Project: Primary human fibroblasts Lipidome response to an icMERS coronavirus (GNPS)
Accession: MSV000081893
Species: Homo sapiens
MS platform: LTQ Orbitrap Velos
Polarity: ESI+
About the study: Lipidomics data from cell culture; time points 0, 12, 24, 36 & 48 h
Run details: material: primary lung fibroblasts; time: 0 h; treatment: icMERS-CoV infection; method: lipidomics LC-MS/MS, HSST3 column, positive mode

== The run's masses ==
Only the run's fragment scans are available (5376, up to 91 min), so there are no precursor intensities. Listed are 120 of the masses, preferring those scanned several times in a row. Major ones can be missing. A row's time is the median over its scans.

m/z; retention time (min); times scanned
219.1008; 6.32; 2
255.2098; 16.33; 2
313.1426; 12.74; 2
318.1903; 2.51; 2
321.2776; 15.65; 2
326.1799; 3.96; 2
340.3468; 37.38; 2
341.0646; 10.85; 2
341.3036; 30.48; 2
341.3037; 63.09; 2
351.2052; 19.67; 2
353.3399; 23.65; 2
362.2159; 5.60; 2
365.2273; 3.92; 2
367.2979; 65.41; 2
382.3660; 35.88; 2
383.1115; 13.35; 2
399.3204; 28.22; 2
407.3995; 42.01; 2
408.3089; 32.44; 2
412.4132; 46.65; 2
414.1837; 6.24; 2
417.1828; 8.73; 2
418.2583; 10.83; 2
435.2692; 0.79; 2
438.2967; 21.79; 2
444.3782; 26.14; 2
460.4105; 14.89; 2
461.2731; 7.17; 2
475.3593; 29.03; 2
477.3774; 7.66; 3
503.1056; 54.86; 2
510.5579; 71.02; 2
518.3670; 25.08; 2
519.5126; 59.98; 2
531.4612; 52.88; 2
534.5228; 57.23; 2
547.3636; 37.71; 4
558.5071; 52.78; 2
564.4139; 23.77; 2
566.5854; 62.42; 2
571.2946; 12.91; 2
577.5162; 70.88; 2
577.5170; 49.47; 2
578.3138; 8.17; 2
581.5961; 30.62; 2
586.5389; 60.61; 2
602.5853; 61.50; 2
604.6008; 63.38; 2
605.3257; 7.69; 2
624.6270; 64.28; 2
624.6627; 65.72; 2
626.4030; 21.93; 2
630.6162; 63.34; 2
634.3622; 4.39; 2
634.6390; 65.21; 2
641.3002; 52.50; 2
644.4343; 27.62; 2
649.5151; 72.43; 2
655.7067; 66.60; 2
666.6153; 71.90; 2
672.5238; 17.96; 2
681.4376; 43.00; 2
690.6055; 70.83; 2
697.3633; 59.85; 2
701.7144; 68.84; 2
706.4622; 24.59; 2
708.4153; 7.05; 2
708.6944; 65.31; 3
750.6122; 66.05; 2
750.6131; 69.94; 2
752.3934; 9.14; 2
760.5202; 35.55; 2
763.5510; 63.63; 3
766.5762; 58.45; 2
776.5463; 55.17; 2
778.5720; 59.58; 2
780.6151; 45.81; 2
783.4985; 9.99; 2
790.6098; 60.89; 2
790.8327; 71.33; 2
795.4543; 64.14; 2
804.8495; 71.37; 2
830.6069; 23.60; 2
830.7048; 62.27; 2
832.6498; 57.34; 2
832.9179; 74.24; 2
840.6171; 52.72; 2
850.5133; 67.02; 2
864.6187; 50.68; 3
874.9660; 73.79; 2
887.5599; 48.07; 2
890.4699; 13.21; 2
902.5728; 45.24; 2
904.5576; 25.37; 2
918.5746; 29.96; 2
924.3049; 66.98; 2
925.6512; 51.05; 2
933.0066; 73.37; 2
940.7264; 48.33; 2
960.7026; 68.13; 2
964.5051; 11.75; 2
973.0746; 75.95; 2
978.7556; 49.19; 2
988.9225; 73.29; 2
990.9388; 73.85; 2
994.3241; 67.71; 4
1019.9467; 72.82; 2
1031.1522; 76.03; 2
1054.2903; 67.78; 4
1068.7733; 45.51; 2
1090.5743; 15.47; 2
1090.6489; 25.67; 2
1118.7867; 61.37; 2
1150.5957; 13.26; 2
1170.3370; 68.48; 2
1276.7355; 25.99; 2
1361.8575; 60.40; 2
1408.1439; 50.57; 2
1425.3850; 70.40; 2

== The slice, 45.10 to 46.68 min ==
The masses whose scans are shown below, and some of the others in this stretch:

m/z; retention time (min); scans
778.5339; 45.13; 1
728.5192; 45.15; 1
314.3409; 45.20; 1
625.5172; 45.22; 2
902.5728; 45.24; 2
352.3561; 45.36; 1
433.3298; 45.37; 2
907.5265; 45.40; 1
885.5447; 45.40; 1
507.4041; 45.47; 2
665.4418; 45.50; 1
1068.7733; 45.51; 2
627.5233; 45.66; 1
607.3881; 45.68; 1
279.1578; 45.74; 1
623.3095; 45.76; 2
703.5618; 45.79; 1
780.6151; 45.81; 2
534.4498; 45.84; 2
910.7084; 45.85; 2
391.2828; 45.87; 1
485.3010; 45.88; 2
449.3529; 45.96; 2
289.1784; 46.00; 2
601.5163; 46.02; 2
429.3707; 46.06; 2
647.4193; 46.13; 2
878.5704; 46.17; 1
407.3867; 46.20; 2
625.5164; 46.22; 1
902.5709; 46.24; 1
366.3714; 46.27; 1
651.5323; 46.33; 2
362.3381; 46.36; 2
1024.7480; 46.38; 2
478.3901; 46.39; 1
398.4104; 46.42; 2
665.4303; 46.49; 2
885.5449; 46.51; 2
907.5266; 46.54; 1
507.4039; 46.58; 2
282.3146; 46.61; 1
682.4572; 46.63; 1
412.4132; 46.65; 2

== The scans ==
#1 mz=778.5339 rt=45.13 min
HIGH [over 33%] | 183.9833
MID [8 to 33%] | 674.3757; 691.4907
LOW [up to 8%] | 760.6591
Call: Tentative composition C44H77NO8P+. Much of the strong signal is not assigned to this ion.

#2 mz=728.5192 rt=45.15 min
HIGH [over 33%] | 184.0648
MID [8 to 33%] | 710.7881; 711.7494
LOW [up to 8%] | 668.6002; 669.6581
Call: Tentative composition C40H75NO8P+. (p = 0.51)

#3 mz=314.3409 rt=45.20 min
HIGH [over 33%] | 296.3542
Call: Tentative composition C20H44NO+.

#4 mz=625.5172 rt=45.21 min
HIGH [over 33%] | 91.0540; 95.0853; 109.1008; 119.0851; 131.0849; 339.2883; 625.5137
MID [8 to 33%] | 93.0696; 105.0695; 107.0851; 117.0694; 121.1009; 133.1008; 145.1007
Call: C41H69O4+; most likely C41H70O5 as [M+H-H2O]+. No structure assigned. (p = 0.98). Likely class: Glycerolipids.
Peaks:
  m/z 91.0540 C7H7+
  m/z 93.0696 C7H9+
  m/z 95.0853 C7H11+
  m/z 105.0695 C8H9+
  m/z 107.0851 C8H11+
  m/z 109.1008 C8H13+
  m/z 117.0694 C9H9+
  m/z 119.0851 C9H11+
  m/z 121.1009 C9H13+
  m/z 131.0849 C10H11+
  m/z 133.1008 C10H13+
  m/z 145.1007 C11H13+
  m/z 339.2883 C21H39O3+
  m/z 625.5137 C41H69O4+ precursor

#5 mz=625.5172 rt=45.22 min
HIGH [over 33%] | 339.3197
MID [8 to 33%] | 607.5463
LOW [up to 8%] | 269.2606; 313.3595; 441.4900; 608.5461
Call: Tentative composition C41H69O4+. Much of the strong signal is not assigned to this ion.

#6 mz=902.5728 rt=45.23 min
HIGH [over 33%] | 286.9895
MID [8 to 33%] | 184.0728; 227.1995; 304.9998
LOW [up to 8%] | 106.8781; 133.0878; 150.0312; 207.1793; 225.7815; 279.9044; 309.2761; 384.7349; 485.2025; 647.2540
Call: Tentative composition C47H85NO13P+. A better scan would help confirm this. (p = 0.79).
Peaks:
  m/z 150.0312 C4H9NO3P+
  m/z 184.0728 C5H15NO4P+
  m/z 227.1995 C14H27O2+

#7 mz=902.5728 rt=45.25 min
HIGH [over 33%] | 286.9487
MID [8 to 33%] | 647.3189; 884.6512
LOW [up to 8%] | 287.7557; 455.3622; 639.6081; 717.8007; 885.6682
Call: Tentative composition C47H85NO13P+. A better scan would help confirm this.

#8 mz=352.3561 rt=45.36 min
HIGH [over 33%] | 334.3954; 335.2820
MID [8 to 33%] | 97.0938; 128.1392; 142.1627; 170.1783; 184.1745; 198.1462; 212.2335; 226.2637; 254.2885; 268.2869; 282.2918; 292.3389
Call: Ion formula C23H46NO+; adduct and structure open. A better scan would help confirm this.

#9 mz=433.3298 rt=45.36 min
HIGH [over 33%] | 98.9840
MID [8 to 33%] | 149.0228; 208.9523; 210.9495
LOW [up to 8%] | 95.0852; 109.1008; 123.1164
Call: Fragments with one fitting formula: 123.1164 C9H15+, 109.1008 C8H13+, 95.0852 C7H11+. Formula: undetermined. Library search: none.

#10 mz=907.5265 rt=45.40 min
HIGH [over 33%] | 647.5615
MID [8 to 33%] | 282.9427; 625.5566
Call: C47H81NaO13P+; most likely C47H81O13P as [M+Na]+. No structure assigned. (p = 0.91). Likely class: Glycerophospholipids. A better scan would help confirm this.
Peaks:
  m/z 625.5566 C42H73O3+

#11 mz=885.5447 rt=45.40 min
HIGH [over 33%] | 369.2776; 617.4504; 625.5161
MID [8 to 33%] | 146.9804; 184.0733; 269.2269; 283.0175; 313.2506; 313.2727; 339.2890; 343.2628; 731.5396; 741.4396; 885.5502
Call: Comes out with scan 10, and together they fit one molecule, C47H81O13P, as [M+Na]+ there and [M+H]+ here. Likely the lipid PI 38:5 (C47H81O13P, [M+H]+). (p = 0.75).
Peaks:
  m/z 313.2506 C22H33O+
  m/z 313.2727 C19H37O3+
  m/z 339.2890 C21H39O3+
  m/z 343.2628 C23H35O2+
  m/z 369.2776 C25H37O2+
  m/z 617.4504 C34H66O7P+
  m/z 885.5502 C47H82O13P+ precursor

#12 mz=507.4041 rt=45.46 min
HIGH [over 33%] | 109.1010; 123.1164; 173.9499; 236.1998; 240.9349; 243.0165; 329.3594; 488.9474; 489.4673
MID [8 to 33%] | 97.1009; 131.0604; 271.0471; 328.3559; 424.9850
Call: Fragments with one fitting formula: 131.0604 C8H7N2+, 123.1164 C9H15+, 109.1010 C8H13+, 97.1009 C7H13+. Formula: undetermined. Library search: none.

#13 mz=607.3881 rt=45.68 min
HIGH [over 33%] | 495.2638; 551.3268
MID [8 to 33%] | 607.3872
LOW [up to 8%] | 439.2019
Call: Tentative composition C38H56O4P+. (p = 0.70).
Candidates for C38H55O4P [M+H]+, with the chance of each:
  CC(C)(C)c1ccc(OP(=O)(Oc2ccc(C(C)(C)C)cc2C(C)(C)C)Oc2ccc(C(C)(C)C)cc2C(C)(C)C)cc1 (in silico) 14%
  none of these 86%
Peaks:
  m/z 439.2019 C26H32O4P+ loss of C12H24
  m/z 495.2638 C30H40O4P+ loss of C8H16
  m/z 551.3268 C34H48O4P+ loss of C4H8
  m/z 607.3872 C38H56O4P+ precursor

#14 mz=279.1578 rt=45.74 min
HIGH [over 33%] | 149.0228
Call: [M+H]+ of Dibutyl phthalate (C16H22O4); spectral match. CCCCOC(=O)c1ccccc1C(=O)OCCCC A positional isomer or stereoisomer could give the same spectrum. Compound class: Benzenoids / Benzene and substituted derivatives.
Peaks:
  m/z 149.0228 C8H5O3+ loss of C8H18O

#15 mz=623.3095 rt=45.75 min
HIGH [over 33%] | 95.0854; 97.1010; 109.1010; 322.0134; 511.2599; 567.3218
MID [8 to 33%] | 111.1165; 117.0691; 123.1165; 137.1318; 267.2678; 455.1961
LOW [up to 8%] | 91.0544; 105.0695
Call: Fragments with one fitting formula: 137.1318 C10H17+, 123.1165 C9H15+, 117.0691 C9H9+, 111.1165 C8H15+, 109.1010 C8H13+, 105.0695 C8H9+, 97.1010 C7H13+, 95.0854 C7H11+, 91.0544 C7H7+. Ranked ion formulas (unconfirmed): C38H43N2O6+, score 0.15. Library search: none.

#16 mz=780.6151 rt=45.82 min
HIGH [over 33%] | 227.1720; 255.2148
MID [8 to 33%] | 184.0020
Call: Ion formula C42H86NO11+; adduct and structure open. A better scan would help confirm this. Much of the strong signal is not assigned to this ion.

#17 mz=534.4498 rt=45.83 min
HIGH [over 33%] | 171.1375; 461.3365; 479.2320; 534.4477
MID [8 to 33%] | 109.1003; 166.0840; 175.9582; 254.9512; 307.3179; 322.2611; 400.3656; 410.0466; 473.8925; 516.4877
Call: Tentative composition C33H60NO4+. A better scan would help confirm this.

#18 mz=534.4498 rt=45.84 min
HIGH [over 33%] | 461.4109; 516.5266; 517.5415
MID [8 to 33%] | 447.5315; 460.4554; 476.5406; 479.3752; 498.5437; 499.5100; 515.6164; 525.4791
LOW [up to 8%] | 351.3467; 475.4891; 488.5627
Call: Tentative composition C33H60NO4+. A better scan would help confirm this. Much of the strong signal is not assigned to this ion.

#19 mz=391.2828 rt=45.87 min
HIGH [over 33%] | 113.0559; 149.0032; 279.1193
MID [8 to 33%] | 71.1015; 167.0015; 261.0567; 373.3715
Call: Tentative composition C24H39O4+. A better scan would help confirm this. Much of the strong signal is not assigned to this ion.

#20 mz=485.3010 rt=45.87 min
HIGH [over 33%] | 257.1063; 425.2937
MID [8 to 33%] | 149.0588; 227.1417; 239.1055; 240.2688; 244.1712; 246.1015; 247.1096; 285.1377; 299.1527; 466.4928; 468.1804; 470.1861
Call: Tentative composition C28H41N2O5+. A better scan would help confirm this.

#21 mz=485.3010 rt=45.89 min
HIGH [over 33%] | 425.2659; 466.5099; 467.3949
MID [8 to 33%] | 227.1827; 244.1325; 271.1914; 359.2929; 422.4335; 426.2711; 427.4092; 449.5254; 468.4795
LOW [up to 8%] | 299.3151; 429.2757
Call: Tentative composition C28H41N2O5+. A better scan would help confirm this.

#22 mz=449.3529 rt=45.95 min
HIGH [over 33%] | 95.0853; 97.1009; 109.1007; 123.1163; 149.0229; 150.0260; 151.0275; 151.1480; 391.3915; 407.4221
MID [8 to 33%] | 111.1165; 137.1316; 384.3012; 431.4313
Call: Fragments with one fitting formula: 151.1480 C11H19+, 137.1316 C10H17+, 123.1163 C9H15+, 111.1165 C8H15+, 109.1007 C8H13+, 97.1009 C7H13+, 95.0853 C7H11+. Formula: undetermined. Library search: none.

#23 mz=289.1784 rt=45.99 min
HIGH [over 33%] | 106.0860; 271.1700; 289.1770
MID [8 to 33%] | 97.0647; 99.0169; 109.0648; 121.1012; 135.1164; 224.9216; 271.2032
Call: Tentative composition C18H25O3+.

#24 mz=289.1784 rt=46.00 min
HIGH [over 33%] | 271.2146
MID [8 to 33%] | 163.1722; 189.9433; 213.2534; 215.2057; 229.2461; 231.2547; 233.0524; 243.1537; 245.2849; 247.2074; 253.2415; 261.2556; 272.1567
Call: Tentative composition C18H25O3+. A better scan would help confirm this. Much of the strong signal is not assigned to this ion.

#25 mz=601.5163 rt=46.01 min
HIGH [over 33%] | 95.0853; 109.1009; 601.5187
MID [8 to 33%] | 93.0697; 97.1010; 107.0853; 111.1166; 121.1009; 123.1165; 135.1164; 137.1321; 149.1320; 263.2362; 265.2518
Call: C39H69O4+; most likely C39H70O5 as [M+H-H2O]+. No structure assigned. (p = 0.83).
Peaks:
  m/z 93.0697 C7H9+
  m/z 95.0853 C7H11+
  m/z 97.1010 C7H13+
  m/z 107.0853 C8H11+
  m/z 109.1009 C8H13+
  m/z 111.1166 C8H15+
  m/z 121.1009 C9H13+
  m/z 123.1165 C9H15+
  m/z 135.1164 C10H15+
  m/z 137.1321 C10H17+
  m/z 149.1320 C11H17+
  m/z 263.2362 C18H31O+
  m/z 265.2518 C18H33O+
  m/z 601.5187 C39H69O4+ precursor

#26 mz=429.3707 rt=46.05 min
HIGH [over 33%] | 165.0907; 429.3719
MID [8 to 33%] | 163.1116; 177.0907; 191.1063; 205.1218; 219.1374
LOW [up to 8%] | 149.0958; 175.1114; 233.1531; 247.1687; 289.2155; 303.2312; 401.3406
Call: Ion formula C29H49O2+; adduct and structure open. (p = 0.99). Likely class: Prenol lipids.
Peaks:
  m/z 149.0958 C10H13O+
  m/z 163.1116 C11H15O+
  m/z 165.0907 C10H13O2+
  m/z 175.1114 C12H15O+
  m/z 177.0907 C11H13O2+
  m/z 191.1063 C12H15O2+
  m/z 205.1218 C13H17O2+
  m/z 219.1374 C14H19O2+
  m/z 233.1531 C15H21O2+ loss of C14H28
  m/z 247.1687 C16H23O2+ loss of C13H26
  m/z 289.2155 C19H29O2+ loss of C10H20
  m/z 303.2312 C20H31O2+ loss of C9H18
  m/z 401.3406 C27H45O2+ loss of C2H4
  m/z 429.3719 C29H49O2+ precursor

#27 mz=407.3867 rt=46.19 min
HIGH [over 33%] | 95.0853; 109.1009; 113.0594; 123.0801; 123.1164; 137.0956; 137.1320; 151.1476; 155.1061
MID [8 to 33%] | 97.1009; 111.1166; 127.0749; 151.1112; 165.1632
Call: Ion formula C27H51O2+; adduct and structure open. (p = 0.94).
Peaks:
  m/z 95.0853 C7H11+
  m/z 97.1009 C7H13+
  m/z 109.1009 C8H13+
  m/z 111.1166 C8H15+
  m/z 113.0594 C6H9O2+
  m/z 123.0801 C8H11O+
  m/z 123.1164 C9H15+
  m/z 127.0749 C7H11O2+
  m/z 137.0956 C9H13O+
  m/z 137.1320 C10H17+
  m/z 151.1112 C10H15O+
  m/z 151.1476 C11H19+
  m/z 155.1061 C9H15O2+
  m/z 165.1632 C12H21+

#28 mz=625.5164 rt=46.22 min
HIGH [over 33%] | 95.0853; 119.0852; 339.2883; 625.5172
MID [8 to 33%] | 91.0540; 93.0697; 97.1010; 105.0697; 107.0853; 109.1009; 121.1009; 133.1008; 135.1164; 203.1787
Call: C41H69O4+; most likely C41H70O5 as [M+H-H2O]+. No structure assigned. (p = 0.98).
Peaks:
  m/z 91.0540 C7H7+
  m/z 93.0697 C7H9+
  m/z 95.0853 C7H11+
  m/z 97.1010 C7H13+
  m/z 105.0697 C8H9+
  m/z 107.0853 C8H11+
  m/z 109.1009 C8H13+
  m/z 119.0852 C9H11+
  m/z 121.1009 C9H13+
  m/z 133.1008 C10H13+
  m/z 135.1164 C10H15+
  m/z 203.1787 C15H23+
  m/z 339.2883 C21H39O3+
  m/z 625.5172 C41H69O4+ precursor

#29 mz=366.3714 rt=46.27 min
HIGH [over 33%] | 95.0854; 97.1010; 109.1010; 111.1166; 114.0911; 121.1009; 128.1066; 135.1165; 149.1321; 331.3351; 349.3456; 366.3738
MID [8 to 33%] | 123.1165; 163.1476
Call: C24H48NO+; most likely C24H47NO as [M+H]+. No structure assigned. (p = 0.98). Likely class: Fatty Acyls.
Peaks:
  m/z 95.0854 C7H11+
  m/z 97.1010 C7H13+
  m/z 109.1010 C8H13+
  m/z 111.1166 C8H15+
  m/z 114.0911 C6H12NO+
  m/z 121.1009 C9H13+
  m/z 123.1165 C9H15+
  m/z 128.1066 C7H14NO+
  m/z 135.1165 C10H15+
  m/z 149.1321 C11H17+
  m/z 163.1476 C12H19+
  m/z 331.3351 C24H43+ loss of H2O + NH3
  m/z 349.3456 C24H45O+ loss of NH3
  m/z 366.3738 C24H48NO+ precursor

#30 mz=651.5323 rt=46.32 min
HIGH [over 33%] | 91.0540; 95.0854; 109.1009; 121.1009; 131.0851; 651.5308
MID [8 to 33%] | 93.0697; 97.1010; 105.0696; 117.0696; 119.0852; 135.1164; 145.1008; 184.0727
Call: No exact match. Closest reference: DG 36:6 ([M+H-H2O]+ 595.4721), shifted by +56.0626 (+C4H8). That gives C43H71O4+. The link is tentative.
Peaks:
  m/z 91.0540 C7H7+
  m/z 93.0697 C7H9+
  m/z 95.0854 C7H11+
  m/z 97.1010 C7H13+
  m/z 105.0696 C8H9+
  m/z 109.1009 C8H13+
  m/z 117.0696 C9H9+
  m/z 119.0852 C9H11+
  m/z 121.1009 C9H13+
  m/z 131.0851 C10H11+
  m/z 135.1164 C10H15+
  m/z 145.1008 C11H13+
  m/z 651.5308 C43H71O4+ precursor

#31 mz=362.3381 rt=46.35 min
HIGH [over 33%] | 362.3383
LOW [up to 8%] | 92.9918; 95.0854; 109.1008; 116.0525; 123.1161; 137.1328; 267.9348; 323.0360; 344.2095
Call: Fragments with one fitting formula: 137.1328 C10H17+, 123.1161 C9H15+, 109.1008 C8H13+, 95.0854 C7H11+. Formula: undetermined. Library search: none.

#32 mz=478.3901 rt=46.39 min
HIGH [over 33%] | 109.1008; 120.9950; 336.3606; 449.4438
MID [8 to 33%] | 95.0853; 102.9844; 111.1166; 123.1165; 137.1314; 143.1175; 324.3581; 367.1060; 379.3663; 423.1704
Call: Fragments with one fitting formula: 143.1175 C7H15N2O+, 137.1314 C10H17+, 123.1165 C9H15+, 111.1166 C8H15+, 109.1008 C8H13+, 95.0853 C7H11+. Formula: undetermined. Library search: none.

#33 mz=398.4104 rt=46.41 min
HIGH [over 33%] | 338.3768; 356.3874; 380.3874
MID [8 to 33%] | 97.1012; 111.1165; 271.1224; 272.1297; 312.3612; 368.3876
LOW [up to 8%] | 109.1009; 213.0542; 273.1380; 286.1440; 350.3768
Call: Fragments with one fitting formula: 111.1165 C8H15+, 109.1009 C8H13+, 97.1012 C7H13+. Formula: undetermined. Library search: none.

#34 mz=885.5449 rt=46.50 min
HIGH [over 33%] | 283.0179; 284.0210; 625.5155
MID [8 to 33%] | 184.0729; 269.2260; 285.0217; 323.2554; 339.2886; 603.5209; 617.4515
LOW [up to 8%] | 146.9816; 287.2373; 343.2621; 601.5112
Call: Tentative composition C47H82O13P+.

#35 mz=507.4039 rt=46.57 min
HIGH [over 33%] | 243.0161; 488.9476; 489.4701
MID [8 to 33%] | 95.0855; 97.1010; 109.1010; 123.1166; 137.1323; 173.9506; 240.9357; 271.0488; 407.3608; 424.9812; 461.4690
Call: Fragments with one fitting formula: 137.1323 C10H17+, 123.1166 C9H15+, 109.1010 C8H13+, 97.1010 C7H13+, 95.0855 C7H11+. Formula: undetermined. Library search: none.

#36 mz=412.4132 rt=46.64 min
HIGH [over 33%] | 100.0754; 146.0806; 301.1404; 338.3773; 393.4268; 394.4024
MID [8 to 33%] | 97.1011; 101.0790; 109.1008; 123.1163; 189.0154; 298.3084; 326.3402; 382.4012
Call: Mass differences fit H2O to 394.4024. Fragments with one fitting formula: 146.0806 C6H12NO3+, 123.1163 C9H15+, 109.1008 C8H13+, 100.0754 C5H10NO+, 97.1011 C7H13+. Formula: undetermined. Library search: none.

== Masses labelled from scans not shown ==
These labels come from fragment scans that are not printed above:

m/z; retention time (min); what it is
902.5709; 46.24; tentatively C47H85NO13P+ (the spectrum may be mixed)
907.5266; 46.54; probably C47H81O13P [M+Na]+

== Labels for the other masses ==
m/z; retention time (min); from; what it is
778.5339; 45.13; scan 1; tentatively C44H77NO8P+ (the spectrum may be mixed)
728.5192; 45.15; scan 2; tentatively C40H75NO8P+
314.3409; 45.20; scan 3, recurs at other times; tentatively C20H44NO+ (perhaps background, or a peak's tail)
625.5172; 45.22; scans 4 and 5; probably C41H70O5 [M+H-H2O]+
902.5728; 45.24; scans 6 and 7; tentatively C47H85NO13P+
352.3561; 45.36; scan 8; probably C23H46NO+
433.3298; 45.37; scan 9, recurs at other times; not assigned (perhaps background, or a peak's tail)
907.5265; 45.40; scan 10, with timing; probably [M+Na]+ of the molecule that gives 885.5447 (likely PI 38:5)
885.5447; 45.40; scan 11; likely PI 38:5, C47H81O13P [M+H]+
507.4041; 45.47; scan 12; not assigned
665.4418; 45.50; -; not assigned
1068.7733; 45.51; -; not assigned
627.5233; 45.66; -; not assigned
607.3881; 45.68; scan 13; tentatively C38H56O4P+
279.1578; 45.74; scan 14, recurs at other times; putatively Dibutyl phthalate or an isomer, C16H22O4 [M+H]+, usually a lab contaminant (perhaps background, or a peak's tail)
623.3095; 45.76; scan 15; not assigned
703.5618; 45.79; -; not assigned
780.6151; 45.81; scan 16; probably C42H86NO11+ (the spectrum may be mixed)
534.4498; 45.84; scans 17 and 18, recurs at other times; tentatively C33H60NO4+ (perhaps background, or a peak's tail)
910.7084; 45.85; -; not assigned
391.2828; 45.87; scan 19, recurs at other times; tentatively C24H39O4+ (the spectrum may be mixed) (perhaps background, or a peak's tail)
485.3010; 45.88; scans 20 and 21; tentatively C28H41N2O5+
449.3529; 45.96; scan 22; not assigned
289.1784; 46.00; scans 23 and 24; tentatively C18H25O3+
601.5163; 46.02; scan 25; probably C39H70O5 [M+H-H2O]+
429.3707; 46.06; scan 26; C29H49O2+
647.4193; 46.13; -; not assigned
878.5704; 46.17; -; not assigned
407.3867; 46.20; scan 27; C27H51O2+
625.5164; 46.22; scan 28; probably C41H70O5 [M+H-H2O]+
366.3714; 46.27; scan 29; probably C24H47NO [M+H]+
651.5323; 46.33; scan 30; C43H71O4+
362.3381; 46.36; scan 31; not assigned
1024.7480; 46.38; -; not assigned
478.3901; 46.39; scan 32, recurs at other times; not assigned (perhaps background, or a peak's tail)
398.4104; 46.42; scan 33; not assigned
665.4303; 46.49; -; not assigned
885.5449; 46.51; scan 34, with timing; probably [M+H]+ of the molecule that gives 907.5266 (C47H81O13P)
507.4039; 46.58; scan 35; not assigned
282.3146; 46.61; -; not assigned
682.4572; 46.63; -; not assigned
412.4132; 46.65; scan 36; not assigned

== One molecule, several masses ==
- At 45.40 min, 2 masses probably come from one molecule, likely PI 38:5 (C47H81O13P): 885.5447 [M+H]+ and 907.5265 [M+Na]+.
- At 46.54 min, 2 masses probably come from one molecule, C47H81O13P: 907.5266 [M+Na]+ and 885.5449 [M+H]+.